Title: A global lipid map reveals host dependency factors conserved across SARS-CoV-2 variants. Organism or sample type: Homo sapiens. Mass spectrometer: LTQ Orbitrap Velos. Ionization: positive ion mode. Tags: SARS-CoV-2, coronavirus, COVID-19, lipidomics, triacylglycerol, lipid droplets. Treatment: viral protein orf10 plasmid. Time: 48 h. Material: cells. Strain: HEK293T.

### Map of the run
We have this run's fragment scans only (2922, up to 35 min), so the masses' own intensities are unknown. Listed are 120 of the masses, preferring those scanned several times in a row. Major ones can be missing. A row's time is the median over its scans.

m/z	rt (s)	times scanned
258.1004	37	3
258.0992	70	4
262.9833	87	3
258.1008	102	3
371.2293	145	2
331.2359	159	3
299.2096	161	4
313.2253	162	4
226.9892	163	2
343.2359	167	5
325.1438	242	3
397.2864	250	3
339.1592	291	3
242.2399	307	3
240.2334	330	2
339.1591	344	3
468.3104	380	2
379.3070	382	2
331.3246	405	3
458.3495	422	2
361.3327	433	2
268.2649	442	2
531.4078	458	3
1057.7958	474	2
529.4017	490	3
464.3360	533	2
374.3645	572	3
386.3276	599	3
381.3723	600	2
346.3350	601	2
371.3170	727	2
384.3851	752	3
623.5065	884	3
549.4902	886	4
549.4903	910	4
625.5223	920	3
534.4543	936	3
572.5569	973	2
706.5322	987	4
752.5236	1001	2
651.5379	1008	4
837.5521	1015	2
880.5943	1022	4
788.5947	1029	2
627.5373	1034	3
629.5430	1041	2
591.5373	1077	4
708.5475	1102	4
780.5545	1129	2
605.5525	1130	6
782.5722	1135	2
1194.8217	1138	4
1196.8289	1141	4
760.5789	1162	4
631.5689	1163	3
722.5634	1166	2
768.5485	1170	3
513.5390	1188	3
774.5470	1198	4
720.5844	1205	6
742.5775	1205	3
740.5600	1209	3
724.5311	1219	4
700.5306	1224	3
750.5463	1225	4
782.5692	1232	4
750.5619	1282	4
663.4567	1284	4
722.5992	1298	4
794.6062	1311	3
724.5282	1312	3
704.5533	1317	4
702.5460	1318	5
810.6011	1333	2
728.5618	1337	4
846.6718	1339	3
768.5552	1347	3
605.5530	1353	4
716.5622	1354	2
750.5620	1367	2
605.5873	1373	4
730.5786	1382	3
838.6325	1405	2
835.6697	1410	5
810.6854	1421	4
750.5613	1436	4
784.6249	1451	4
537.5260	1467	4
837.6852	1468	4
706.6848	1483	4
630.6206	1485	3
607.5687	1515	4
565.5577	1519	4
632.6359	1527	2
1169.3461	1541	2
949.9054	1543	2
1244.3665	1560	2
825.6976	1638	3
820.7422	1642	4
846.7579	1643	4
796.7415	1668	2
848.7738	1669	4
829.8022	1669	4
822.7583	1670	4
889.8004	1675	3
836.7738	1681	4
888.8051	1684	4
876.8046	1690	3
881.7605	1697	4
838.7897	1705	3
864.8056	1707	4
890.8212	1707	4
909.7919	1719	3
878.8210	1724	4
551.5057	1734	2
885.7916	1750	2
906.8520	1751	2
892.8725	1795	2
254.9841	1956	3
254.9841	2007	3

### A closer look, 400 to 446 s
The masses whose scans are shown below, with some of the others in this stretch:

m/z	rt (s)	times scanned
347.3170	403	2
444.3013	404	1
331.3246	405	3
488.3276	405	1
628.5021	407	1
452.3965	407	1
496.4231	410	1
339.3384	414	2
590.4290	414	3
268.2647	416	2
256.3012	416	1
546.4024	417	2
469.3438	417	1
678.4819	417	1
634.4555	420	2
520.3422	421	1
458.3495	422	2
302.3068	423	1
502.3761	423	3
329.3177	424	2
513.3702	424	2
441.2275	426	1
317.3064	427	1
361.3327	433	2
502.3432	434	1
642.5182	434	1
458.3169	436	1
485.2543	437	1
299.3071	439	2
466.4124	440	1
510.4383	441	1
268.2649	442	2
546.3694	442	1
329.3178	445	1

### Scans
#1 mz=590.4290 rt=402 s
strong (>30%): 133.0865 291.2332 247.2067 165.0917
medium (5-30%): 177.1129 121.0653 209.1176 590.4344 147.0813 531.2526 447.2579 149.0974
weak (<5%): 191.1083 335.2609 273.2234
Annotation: Tentatively CCCCCCCCCc1ccc(OCCOCCOCCOCCOCCOCCOCCOCCO)cc1 or a related isomer (C31H56O9, [M+NH4]+). Likely class: Phenol ethers.
Peak assignments: 590.4344 precursor; 291.2332 C19H31O2+; 273.2234 C19H29O+; 247.2067 C17H27O+; 209.1176 C12H17O3+; 191.1083 C12H15O2+; 165.0917 C10H13O2+; 149.0974 C10H13O+; 147.0813 C10H11O+; 121.0653 C8H9O+
Possible structures for C31H56O9 [M+NH4]+ (probability): CCCCCCCCCc1ccc(OCCOCCOCCOCCOCCOCCOCCOCCO)cc1 (0.40); CCCCCCC(C)(C)c1ccc(OCCOCCOCCOCCOCCOCCOCCOCCO)cc1 (0.08); CCCCC(CCCC)c1ccc(OCCOCCOCCOCCOCCOCCOCCOCCO)cc1 (0.04); CCC(C)CCC(CC)c1ccc(OCCOCCOCCOCCOCCOCCOCCOCCO)cc1 (0.04); something else (0.44)

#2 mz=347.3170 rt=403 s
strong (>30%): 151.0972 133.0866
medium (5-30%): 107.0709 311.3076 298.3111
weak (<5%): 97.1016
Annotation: Tentatively 2-[2-(2-tetradecoxyethoxy)ethoxy]ethanol, CCCCCCCCCCCCCCOCCOCCOCCO or a related isomer (C20H42O4, [M+H]+). Likely class: Organooxygen compounds.
Peak assignments: 151.0972 C6H15O4+; 107.0709 C4H11O3+; 97.1016 C7H13+
Possible structures for C20H42O4 [M+H]+ (probability): 2-[2-(2-tetradecoxyethoxy)ethoxy]ethanol, CCCCCCCCCCCCCCOCCOCCOCCO (0.41); something else (0.59)

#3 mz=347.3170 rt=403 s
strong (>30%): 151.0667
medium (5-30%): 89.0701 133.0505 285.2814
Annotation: The ion is C20H43O4+. This scan alone may not settle the call. Some main peaks are unassigned, so the spectrum may be mixed.

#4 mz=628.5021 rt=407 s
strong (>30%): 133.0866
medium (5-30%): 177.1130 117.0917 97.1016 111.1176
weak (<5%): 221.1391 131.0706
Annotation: Tentatively CCCCCCCCCCCCCCOCCOCCOCCOCCOCCOCCOCCOCCOCCO or a related isomer (C32H66O10, [M+NH4]+).
Peak assignments: 221.1391 C10H21O5+; 177.1130 C8H17O4+; 133.0866 C6H13O3+; 131.0706 C6H11O3+; 117.0917 C6H13O2+; 111.1176 C8H15+; 97.1016 C7H13+
Possible structures for C32H66O10 [M+NH4]+ (probability): CCCCCCCCCCCCCCOCCOCCOCCOCCOCCOCCOCCOCCOCCO (0.31); something else (0.69)

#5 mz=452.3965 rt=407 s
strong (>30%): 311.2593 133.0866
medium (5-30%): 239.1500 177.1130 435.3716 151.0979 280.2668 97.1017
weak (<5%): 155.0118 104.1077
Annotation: The ion is C24H54NO6+. Likely class: Organooxygen compounds.
Peak assignments: 239.1500 C10H23O6+; 151.0979 C6H15O4+; 97.1017 C7H13+

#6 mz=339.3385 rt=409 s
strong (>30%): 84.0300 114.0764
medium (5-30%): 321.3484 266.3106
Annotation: The ion is C21H43N2O+. This scan alone may not settle the call. Some main peaks are unassigned, so the spectrum may be mixed.

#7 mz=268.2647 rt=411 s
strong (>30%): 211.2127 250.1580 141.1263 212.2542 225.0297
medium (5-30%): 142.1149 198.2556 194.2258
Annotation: Ion formula probably C17H34NO+. This scan alone may not settle the call. Some main peaks are unassigned, so the spectrum may be mixed.

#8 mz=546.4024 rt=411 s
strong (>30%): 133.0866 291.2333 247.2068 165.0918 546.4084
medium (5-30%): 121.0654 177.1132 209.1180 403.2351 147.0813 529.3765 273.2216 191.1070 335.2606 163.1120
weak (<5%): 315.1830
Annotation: Tentatively CCCCCCCCCc1ccc(OCCOCCOCCOCCOCCOCCOCCO)cc1 or a related isomer (C29H52O8, [M+NH4]+).
Peak assignments: 546.4084 precursor; 529.3765 C29H53O8+ (loss of NH3); 403.2351 C20H35O8+; 291.2333 C19H31O2+; 273.2216 C19H29O+; 247.2068 C17H27O+; 209.1180 C12H17O3+; 191.1070 C12H15O2+; 165.0918 C10H13O2+; 163.1120 C11H15O+; 147.0813 C10H11O+; 121.0654 C8H9O+
Possible structures for C29H52O8 [M+NH4]+ (probability): CCCCCCCCCc1ccc(OCCOCCOCCOCCOCCOCCOCCO)cc1 (0.21); CCCCCCC(C)(C)c1ccc(OCCOCCOCCOCCOCCOCCOCCO)cc1 (0.17); something else (0.62)

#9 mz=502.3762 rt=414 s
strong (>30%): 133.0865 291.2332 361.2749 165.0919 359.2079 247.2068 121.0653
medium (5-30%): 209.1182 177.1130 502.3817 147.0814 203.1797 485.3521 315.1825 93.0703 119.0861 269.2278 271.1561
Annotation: Tentatively CCCCCCCCCc1ccc(OCCOCCOCCOCCOCCOCCO)cc1 or a related isomer (C27H48O7, [M+NH4]+).
Peak assignments: 502.3817 precursor; 359.2079 C18H31O7+; 315.1825 C16H27O6+; 271.1561 C14H23O5+; 269.2278 C20H29+; 247.2068 C17H27O+; 209.1182 C12H17O3+; 203.1797 C15H23+; 165.0919 C10H13O2+; 147.0814 C10H11O+; 121.0653 C8H9O+; 119.0861 C9H11+; 93.0703 C7H9+
Possible structures for C27H48O7 [M+NH4]+ (probability): CCCCCCCCCc1ccc(OCCOCCOCCOCCOCCOCCO)cc1 (0.21); CCCCCCC(C)(C)c1ccc(OCCOCCOCCOCCOCCOCCO)cc1 (0.09); something else (0.70)

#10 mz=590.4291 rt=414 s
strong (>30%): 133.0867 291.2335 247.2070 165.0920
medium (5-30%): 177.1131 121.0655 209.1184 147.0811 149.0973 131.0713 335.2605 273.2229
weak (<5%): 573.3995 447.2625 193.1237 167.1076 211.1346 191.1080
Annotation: Tentatively CCCCCCCCCc1ccc(OCCOCCOCCOCCOCCOCCOCCOCCO)cc1 or a related isomer (C31H56O9, [M+NH4]+).
Peak assignments: 291.2335 C19H31O2+; 273.2229 C19H29O+; 247.2070 C17H27O+; 211.1346 C12H19O3+; 209.1184 C12H17O3+; 193.1237 C12H17O2+; 191.1080 C12H15O2+; 167.1076 C10H15O2+; 165.0920 C10H13O2+; 149.0973 C10H13O+; 147.0811 C10H11O+; 131.0713 C6H11O3+; 121.0655 C8H9O+
Possible structures for C31H56O9 [M+NH4]+ (probability): CCCCCCCCCc1ccc(OCCOCCOCCOCCOCCOCCOCCOCCO)cc1 (0.32); CCCCCCC(C)(C)c1ccc(OCCOCCOCCOCCOCCOCCOCCOCCO)cc1 (0.06); CCC(C)CCC(CC)c1ccc(OCCOCCOCCOCCOCCOCCOCCOCCO)cc1 (0.04); CCCCC(CCCC)c1ccc(OCCOCCOCCOCCOCCOCCOCCOCCO)cc1 (0.04); CCCCCC(C)(CC)c1ccc(OCCOCCOCCOCCOCCOCCOCCOCCO)cc1 (0.03); something else (0.51)

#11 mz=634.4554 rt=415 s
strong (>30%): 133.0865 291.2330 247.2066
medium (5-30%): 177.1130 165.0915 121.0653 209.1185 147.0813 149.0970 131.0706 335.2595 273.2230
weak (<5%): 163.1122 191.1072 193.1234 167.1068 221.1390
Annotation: Nonoxynol-9, CCCCCCCCCc1ccc(OCCOCCOCCOCCOCCOCCOCCOCCOCCO)cc1 or a close isomer (C33H60O10, [M+NH4]+). Likely class: Phenol ethers.
Peak assignments: 335.2595 C21H35O3+; 291.2330 C19H31O2+; 273.2230 C19H29O+; 247.2066 C17H27O+; 221.1390 C10H21O5+; 209.1185 C12H17O3+; 193.1234 C12H17O2+; 191.1072 C12H15O2+; 177.1130 C8H17O4+; 167.1068 C10H15O2+; 165.0915 C10H13O2+; 163.1122 C11H15O+; 149.0970 C10H13O+; 147.0813 C10H11O+; 133.0865 C6H13O3+; 131.0706 C6H11O3+; 121.0653 C8H9O+
Possible structures for C33H60O10 [M+NH4]+ (probability): Nonoxynol-9, CCCCCCCCCc1ccc(OCCOCCOCCOCCOCCOCCOCCOCCOCCO)cc1 (0.38); CCC(C)CC(C)(CC)c1ccc(OCCOCCOCCOCCOCCOCCOCCOCCOCCO)cc1 (0.06); CCC(C)CCC(CC)c1ccc(OCCOCCOCCOCCOCCOCCOCCOCCOCCO)cc1 (0.05); CCCCCCC(C)(C)c1ccc(OCCOCCOCCOCCOCCOCCOCCOCCOCCO)cc1 (0.04); something else (0.47)

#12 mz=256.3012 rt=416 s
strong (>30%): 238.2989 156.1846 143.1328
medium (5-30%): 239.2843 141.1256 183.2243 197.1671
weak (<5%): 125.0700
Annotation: Ion formula probably C17H38N+. This scan alone may not settle the call. Some main peaks are unassigned, so the spectrum may be mixed.

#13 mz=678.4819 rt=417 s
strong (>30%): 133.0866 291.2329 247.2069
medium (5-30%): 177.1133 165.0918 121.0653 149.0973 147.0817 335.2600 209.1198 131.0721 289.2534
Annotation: Tentatively CCCCCCCCCc1ccc(OCCOCCOCCOCCOCCOCCOCCOCCOCCOCCO)cc1 or a related isomer (C35H64O11, [M+NH4]+).
Peak assignments: 335.2600 C21H35O3+; 291.2329 C19H31O2+; 289.2534 C20H33O+; 247.2069 C17H27O+; 177.1133 C8H17O4+; 165.0918 C10H13O2+; 149.0973 C10H13O+; 147.0817 C10H11O+; 133.0866 C6H13O3+; 121.0653 C8H9O+
Possible structures for C35H64O11 [M+NH4]+ (probability): CCCCCCCCCc1ccc(OCCOCCOCCOCCOCCOCCOCCOCCOCCOCCO)cc1 (0.34); CC(C)CC(C)CC(C)c1ccc(OCCOCCOCCOCCOCCOCCOCCOCCOCCOCCO)cc1 (0.06); CCC(C)CCC(CC)c1ccc(OCCOCCOCCOCCOCCOCCOCCOCCOCCOCCO)cc1 (0.06); CCCCCCC(C)(C)c1ccc(OCCOCCOCCOCCOCCOCCOCCOCCOCCOCCO)cc1 (0.04); CC(C)CCCCCCc1ccc(OCCOCCOCCOCCOCCOCCOCCOCCOCCOCCO)cc1 (0.03); something else (0.47)

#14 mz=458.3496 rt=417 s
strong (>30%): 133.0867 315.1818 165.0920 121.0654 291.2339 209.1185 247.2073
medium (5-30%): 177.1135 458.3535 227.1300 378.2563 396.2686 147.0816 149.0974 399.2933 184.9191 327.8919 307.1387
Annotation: Likely formula C25H44O6 ([M+NH4]+, ion C25H48NO6+). Likely class: Benzene and substituted derivatives.
Peak assignments: 458.3535 precursor; 315.1818 C16H27O6+; 247.2073 C17H27O+; 209.1185 C12H17O3+; 165.0920 C10H13O2+; 149.0974 C10H13O+; 147.0816 C10H11O+; 121.0654 C8H9O+
Possible structures for C25H44O6 [M+NH4]+ (probability): CCCCCCC(C)(C)c1ccc(OCCOCCOCCOCCOCCO)cc1 (0.43); CCCCCCCCCc1ccc(OCCOCCOCCOCCOCCO)cc1 (0.11); CCCCCC(C)(CC)c1ccc(OCCOCCOCCOCCOCCO)cc1 (0.04); CCC(C)CCC(CC)c1ccc(OCCOCCOCCOCCOCCO)cc1 (0.04); something else (0.38)

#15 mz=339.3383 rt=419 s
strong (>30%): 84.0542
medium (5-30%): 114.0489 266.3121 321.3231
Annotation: Ion formula probably C21H43N2O+. This scan alone may not settle the call. Some main peaks are unassigned, so the spectrum may be mixed.

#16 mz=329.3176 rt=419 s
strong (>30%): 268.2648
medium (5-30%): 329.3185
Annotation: The ion is C19H41N2O2+. This scan alone may not settle the call.
Peak assignments: 329.3185 precursor; 268.2648 C17H34NO+ (loss of C2H7NO)

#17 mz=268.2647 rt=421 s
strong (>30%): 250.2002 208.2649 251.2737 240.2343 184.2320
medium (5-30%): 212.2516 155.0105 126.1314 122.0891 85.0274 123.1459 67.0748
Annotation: Ion formula probably C17H34NO+. This scan alone may not settle the call. Some main peaks are unassigned, so the spectrum may be mixed.

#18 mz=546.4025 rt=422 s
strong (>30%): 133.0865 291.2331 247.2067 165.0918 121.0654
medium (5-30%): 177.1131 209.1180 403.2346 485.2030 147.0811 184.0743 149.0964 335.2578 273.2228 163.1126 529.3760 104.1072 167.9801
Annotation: Tentatively CCCCCCCCCc1ccc(OCCOCCOCCOCCOCCOCCOCCO)cc1 or a related isomer (C29H52O8, [M+NH4]+).
Peak assignments: 529.3760 C29H53O8+ (loss of NH3); 403.2346 C20H35O8+; 291.2331 C19H31O2+; 273.2228 C19H29O+; 247.2067 C17H27O+; 209.1180 C12H17O3+; 165.0918 C10H13O2+; 163.1126 C11H15O+; 149.0964 C10H13O+; 147.0811 C10H11O+; 121.0654 C8H9O+
Possible structures for C29H52O8 [M+NH4]+ (probability): CCCCCCCCCc1ccc(OCCOCCOCCOCCOCCOCCOCCO)cc1 (0.21); CCCCCCC(C)(C)c1ccc(OCCOCCOCCOCCOCCOCCOCCO)cc1 (0.17); something else (0.62)

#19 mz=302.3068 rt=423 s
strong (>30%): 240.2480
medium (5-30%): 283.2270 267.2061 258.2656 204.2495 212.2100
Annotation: The ion is C18H40NO2+. Some main peaks are unassigned, so the spectrum may be mixed.

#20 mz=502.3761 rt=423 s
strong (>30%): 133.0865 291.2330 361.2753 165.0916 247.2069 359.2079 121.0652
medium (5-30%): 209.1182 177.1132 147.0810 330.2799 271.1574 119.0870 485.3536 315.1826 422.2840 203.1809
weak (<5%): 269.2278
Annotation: Tentatively CCCCCCCCCc1ccc(OCCOCCOCCOCCOCCOCCO)cc1 or a related isomer (C27H48O7, [M+NH4]+).
Peak assignments: 359.2079 C18H31O7+; 315.1826 C16H27O6+; 269.2278 C20H29+; 247.2069 C17H27O+; 209.1182 C12H17O3+; 203.1809 C15H23+; 165.0916 C10H13O2+; 147.0810 C10H11O+; 121.0652 C8H9O+; 119.0870 C9H11+
Possible structures for C27H48O7 [M+NH4]+ (probability): CCCCCCCCCc1ccc(OCCOCCOCCOCCOCCOCCO)cc1 (0.21); CCCCCCC(C)(C)c1ccc(OCCOCCOCCOCCOCCOCCO)cc1 (0.09); something else (0.70)

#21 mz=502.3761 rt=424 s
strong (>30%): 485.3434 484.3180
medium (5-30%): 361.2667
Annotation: Ion formula probably C27H52NO7+. This scan alone may not settle the call.

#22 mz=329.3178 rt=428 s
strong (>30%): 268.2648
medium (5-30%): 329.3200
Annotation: The ion is C19H41N2O2+.
Peak assignments: 329.3200 precursor; 268.2648 C17H34NO+ (loss of C2H7NO)

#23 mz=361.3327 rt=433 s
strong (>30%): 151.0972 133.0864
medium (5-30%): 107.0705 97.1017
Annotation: Tentatively 2-[2-(2-pentadecoxyethoxy)ethoxy]ethanol, CCCCCCCCCCCCCCCOCCOCCOCCO or a related isomer (C21H44O4, [M+H]+).
Peak assignments: 151.0972 C6H15O4+; 107.0705 C4H11O3+; 97.1017 C7H13+
Possible structures for C21H44O4 [M+H]+ (probability): 2-[2-(2-pentadecoxyethoxy)ethoxy]ethanol, CCCCCCCCCCCCCCCOCCOCCOCCO (0.40); something else (0.60)

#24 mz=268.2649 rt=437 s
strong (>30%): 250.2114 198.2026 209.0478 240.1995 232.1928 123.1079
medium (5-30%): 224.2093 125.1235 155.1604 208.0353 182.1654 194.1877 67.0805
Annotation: Ion formula probably C17H34NO+. This scan alone may not settle the call. Some main peaks are unassigned, so the spectrum may be mixed.

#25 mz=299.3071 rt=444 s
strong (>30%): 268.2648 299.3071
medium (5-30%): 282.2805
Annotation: Likely formula C18H38N2O ([M+H]+, ion C18H39N2O+).
Peak assignments: 299.3071 precursor; 282.2805 C18H36NO+ (loss of NH3); 268.2648 C17H34NO+ (loss of CH5N)
Possible structures for C18H38N2O [M+H]+ (probability): N-[3-(methylamino)propyl]tetradecanamide, CCCCCCCCCCCCCC(=O)NCCCNC (0.39); something else (0.61)

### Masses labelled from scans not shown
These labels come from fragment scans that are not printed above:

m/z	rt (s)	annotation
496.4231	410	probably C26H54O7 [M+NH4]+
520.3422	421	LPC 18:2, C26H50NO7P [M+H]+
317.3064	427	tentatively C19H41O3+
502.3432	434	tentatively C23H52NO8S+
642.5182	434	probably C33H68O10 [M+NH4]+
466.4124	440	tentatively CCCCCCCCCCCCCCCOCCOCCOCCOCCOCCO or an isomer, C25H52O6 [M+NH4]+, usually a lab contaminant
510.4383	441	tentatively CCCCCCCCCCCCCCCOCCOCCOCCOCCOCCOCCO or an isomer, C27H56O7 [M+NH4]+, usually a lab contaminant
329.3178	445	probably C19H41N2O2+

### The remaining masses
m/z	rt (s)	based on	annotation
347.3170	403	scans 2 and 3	tentatively 2-[2-(2-tetradecoxyethoxy)ethoxy]ethanol or an isomer, C20H42O4 [M+H]+, usually a lab contaminant
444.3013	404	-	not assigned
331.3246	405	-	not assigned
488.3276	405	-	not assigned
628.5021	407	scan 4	tentatively CCCCCCCCCCCCCCOCCOCCOCCOCCOCCOCCOCCOCCOCCO or an isomer, C32H66O10 [M+NH4]+, usually a lab contaminant
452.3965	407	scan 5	C24H54NO6+
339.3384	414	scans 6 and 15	probably C21H43N2O+ (the spectrum may be mixed)
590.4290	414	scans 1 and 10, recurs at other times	tentatively CCCCCCCCCc1ccc(OCCOCCOCCOCCOCCOCCOCCOCCO)cc1 or an isomer, C31H56O9 [M+NH4]+, usually a lab contaminant (perhaps background, or a peak's tail)
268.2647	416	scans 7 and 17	tentatively C17H34NO+ (the spectrum may be mixed)
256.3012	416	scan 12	tentatively C17H38N+ (the spectrum may be mixed)
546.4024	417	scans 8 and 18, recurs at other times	tentatively CCCCCCCCCc1ccc(OCCOCCOCCOCCOCCOCCOCCO)cc1 or an isomer, C29H52O8 [M+NH4]+, usually a lab contaminant (perhaps background, or a peak's tail)
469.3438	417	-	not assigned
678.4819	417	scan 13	tentatively CCCCCCCCCc1ccc(OCCOCCOCCOCCOCCOCCOCCOCCOCCOCCO)cc1 or an isomer, C35H64O11 [M+NH4]+, usually a lab contaminant
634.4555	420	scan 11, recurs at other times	Nonoxynol-9 or an isomer, C33H60O10 [M+NH4]+, usually a lab contaminant (perhaps background, or a peak's tail)
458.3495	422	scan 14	probably C25H44O6 [M+NH4]+
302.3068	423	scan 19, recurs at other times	probably C18H40NO2+ (the spectrum may be mixed) (perhaps background, or a peak's tail)
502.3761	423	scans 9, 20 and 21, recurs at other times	tentatively CCCCCCCCCc1ccc(OCCOCCOCCOCCOCCOCCO)cc1 or an isomer, C27H48O7 [M+NH4]+, usually a lab contaminant (perhaps background, or a peak's tail)
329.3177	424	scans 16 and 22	probably C19H41N2O2+
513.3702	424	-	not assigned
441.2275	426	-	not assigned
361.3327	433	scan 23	tentatively 2-[2-(2-pentadecoxyethoxy)ethoxy]ethanol or an isomer, C21H44O4 [M+H]+, usually a lab contaminant
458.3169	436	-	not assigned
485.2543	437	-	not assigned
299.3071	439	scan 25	probably C18H38N2O [M+H]+
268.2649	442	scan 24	tentatively C17H34NO+ (the spectrum may be mixed)
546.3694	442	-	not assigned